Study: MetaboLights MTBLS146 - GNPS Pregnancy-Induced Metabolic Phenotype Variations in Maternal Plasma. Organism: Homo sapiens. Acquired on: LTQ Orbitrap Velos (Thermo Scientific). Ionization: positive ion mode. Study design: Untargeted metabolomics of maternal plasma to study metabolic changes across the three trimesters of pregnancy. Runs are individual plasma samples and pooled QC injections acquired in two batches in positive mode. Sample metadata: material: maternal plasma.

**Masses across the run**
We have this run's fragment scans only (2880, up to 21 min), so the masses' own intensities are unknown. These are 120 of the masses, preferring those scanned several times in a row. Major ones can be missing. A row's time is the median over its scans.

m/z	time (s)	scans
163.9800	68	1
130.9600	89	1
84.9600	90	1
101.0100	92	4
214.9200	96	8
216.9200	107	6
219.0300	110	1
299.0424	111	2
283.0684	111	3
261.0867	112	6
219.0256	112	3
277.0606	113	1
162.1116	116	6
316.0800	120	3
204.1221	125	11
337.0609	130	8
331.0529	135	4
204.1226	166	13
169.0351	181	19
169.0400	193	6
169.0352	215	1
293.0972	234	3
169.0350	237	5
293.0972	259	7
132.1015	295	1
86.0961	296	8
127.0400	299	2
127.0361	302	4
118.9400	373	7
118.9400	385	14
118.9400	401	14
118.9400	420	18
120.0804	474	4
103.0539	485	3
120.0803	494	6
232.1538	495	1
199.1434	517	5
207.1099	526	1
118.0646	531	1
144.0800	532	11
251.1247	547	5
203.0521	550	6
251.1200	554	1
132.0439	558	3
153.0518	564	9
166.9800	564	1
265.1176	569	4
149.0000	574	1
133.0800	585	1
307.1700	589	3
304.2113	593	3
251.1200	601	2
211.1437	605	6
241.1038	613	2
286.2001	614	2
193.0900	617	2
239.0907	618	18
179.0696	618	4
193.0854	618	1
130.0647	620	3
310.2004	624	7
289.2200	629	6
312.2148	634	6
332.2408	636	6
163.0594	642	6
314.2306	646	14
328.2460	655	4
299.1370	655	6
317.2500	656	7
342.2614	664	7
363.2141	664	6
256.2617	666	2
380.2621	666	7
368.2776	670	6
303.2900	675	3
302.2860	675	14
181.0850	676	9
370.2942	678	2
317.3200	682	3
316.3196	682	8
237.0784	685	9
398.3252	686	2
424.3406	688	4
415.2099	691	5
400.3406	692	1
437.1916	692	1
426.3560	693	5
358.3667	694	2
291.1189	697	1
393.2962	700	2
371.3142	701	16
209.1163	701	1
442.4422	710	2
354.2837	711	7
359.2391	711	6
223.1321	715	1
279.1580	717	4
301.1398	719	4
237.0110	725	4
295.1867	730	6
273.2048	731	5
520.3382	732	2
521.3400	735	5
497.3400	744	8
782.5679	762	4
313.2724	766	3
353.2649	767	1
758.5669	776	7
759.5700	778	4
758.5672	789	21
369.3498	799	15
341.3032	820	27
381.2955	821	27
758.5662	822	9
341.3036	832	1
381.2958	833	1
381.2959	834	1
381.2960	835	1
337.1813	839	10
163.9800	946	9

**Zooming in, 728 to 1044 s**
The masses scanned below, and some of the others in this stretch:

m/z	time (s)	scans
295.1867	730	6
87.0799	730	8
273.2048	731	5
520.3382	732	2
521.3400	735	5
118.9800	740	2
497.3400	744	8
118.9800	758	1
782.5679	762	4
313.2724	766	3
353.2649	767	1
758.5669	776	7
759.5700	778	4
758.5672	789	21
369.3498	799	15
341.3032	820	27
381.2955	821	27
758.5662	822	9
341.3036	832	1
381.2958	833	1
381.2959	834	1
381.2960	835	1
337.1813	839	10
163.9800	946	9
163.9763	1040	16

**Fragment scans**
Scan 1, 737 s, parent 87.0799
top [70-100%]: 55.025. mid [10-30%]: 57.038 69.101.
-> Best ion formula, uncertain: C5H11O+. A better scan would help confirm this. Some main peaks are unassigned, so the spectrum may be mixed.

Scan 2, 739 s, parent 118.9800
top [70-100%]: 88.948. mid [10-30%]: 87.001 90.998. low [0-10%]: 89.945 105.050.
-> Reads as inorganic or metal-containing ion. A better scan would help confirm this. (p = 0.78)

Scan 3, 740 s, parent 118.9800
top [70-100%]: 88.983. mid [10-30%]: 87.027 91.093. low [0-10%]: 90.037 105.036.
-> Reads as inorganic or metal-containing ion. A better scan would help confirm this. (p = 0.78)

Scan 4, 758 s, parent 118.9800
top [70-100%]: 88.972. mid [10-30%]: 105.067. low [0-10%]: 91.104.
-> Reads as inorganic or metal-containing ion. A better scan would help confirm this. (p = 0.78)

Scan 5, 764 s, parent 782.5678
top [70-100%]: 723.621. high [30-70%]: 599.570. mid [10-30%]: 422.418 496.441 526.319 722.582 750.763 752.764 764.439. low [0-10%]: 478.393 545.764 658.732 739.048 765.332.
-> Best ion formula, uncertain: C44H81NO8P+. Some main peaks are unassigned, so the spectrum may be mixed.

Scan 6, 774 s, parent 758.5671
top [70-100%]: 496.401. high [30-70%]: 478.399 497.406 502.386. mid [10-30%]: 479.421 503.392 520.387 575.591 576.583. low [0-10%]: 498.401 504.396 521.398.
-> A weak lead: PC 34:2, C42H80NO8P, [M+H]+. A better scan would help confirm this. (p = 0.53).
Peaks:
478.399: C26H57NO4P+
479.421: C27H60O4P+
496.401: C29H54NO5+
521.398: C28H58O6P+

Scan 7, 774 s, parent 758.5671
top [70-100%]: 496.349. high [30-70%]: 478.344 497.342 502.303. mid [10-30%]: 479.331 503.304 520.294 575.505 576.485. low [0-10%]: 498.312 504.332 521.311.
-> Best ion formula, uncertain: C42H81NO8P+. A better scan would help confirm this. (p = 0.76).
Peaks:
575.505: C37H67O4+ loss of C5H14NO4P

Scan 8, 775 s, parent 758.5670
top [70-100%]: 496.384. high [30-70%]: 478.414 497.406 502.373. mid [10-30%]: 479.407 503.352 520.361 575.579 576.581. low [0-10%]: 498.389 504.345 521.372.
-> Best ion formula, uncertain: C42H81NO8P+. A better scan would help confirm this.

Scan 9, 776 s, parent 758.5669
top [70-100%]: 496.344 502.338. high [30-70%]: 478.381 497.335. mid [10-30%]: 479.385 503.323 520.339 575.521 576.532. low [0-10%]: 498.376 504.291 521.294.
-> Best ion formula, uncertain: C42H81NO8P+. A better scan would help confirm this. (p = 0.72).
Peaks:
496.344: C24H51NO7P+
520.339: C26H51NO7P+

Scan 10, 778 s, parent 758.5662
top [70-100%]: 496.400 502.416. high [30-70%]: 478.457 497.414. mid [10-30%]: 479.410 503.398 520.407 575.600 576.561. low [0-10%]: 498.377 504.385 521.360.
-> A weak lead: PC 34:2, C42H80NO8P, [M+H]+. A better scan would help confirm this. (p = 0.52).
Peaks:
479.410: C30H55O4+
496.400: C29H54NO5+
497.414: C30H58O3P+
521.360: C27H54O7P+

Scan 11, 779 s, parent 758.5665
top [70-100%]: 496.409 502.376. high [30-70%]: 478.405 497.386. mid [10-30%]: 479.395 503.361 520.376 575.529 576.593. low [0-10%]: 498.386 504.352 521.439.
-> A weak lead: PC 34:2, C42H80NO8P, [M+H]+. A better scan would help confirm this. (p = 0.55).
Peaks:
478.405: C26H57NO4P+
496.409: C26H59NO5P+
520.376: C27H55NO6P+

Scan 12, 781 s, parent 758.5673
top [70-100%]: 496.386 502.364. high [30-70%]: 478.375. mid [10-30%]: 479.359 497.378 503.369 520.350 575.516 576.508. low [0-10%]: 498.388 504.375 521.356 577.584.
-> Best ion formula, uncertain: C42H81NO8P+. (p = 0.51).
Peaks:
497.378: C29H54O4P+
502.364: C27H53NO5P+

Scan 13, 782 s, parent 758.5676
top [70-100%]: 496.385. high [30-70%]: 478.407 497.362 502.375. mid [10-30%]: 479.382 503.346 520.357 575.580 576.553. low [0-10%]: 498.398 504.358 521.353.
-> Best ion formula, uncertain: C42H81NO8P+. A better scan would help confirm this.

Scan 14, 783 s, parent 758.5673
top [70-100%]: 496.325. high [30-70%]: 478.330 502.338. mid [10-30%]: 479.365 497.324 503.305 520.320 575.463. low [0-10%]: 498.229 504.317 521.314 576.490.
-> Best ion formula, uncertain: C42H81NO8P+. A better scan would help confirm this.

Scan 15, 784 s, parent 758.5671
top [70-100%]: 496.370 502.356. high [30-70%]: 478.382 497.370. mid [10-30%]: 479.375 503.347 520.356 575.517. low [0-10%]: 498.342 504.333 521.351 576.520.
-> Best ion formula, uncertain: C42H81NO8P+. A better scan would help confirm this. (p = 0.67).
Peaks:
479.375: C29H51O5+
503.347: C27H52O6P+

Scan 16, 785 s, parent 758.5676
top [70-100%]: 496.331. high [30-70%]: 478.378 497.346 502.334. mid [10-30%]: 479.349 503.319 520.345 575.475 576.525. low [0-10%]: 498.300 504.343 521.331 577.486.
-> Best ion formula, uncertain: C42H81NO8P+. A better scan would help confirm this. (p = 0.67).
Peaks:
479.349: C25H52O6P+
504.343: C26H51NO6P+
520.345: C26H51NO7P+

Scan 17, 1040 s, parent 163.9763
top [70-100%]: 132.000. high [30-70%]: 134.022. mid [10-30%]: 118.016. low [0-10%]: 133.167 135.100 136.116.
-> Reads as inorganic or metal-containing ion. A better scan would help confirm this. (p = 0.77)

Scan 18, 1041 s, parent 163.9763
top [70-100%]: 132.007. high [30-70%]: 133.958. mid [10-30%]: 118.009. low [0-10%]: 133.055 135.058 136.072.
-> Reads as inorganic or metal-containing ion. A better scan would help confirm this. (p = 0.78)

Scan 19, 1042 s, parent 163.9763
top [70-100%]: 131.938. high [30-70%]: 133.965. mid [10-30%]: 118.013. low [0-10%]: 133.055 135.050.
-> Reads as inorganic or metal-containing ion. A better scan would help confirm this. (p = 0.76)

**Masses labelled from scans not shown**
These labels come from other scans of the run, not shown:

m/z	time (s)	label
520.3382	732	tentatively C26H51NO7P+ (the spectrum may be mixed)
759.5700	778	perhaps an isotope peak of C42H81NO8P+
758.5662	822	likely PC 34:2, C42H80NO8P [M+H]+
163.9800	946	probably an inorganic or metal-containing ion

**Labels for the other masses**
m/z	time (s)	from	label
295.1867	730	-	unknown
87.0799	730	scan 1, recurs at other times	tentatively C5H11O+ (the spectrum may be mixed) (perhaps background, or a peak's tail)
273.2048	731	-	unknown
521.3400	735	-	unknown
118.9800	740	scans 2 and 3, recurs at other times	probably an inorganic or metal-containing ion (perhaps background, or a peak's tail)
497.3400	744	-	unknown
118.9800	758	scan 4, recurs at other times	probably an inorganic or metal-containing ion (perhaps background, or a peak's tail)
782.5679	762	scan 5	tentatively C44H81NO8P+ (the spectrum may be mixed)
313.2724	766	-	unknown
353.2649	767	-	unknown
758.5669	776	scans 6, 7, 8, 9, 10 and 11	tentatively PC 34:2, C42H80NO8P [M+H]+
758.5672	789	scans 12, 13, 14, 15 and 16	tentatively C42H81NO8P+
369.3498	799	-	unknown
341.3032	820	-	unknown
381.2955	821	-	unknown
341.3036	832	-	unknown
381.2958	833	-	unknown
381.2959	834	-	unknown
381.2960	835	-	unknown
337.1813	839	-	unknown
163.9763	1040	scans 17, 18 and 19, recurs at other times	probably an inorganic or metal-containing ion (perhaps background, or a peak's tail)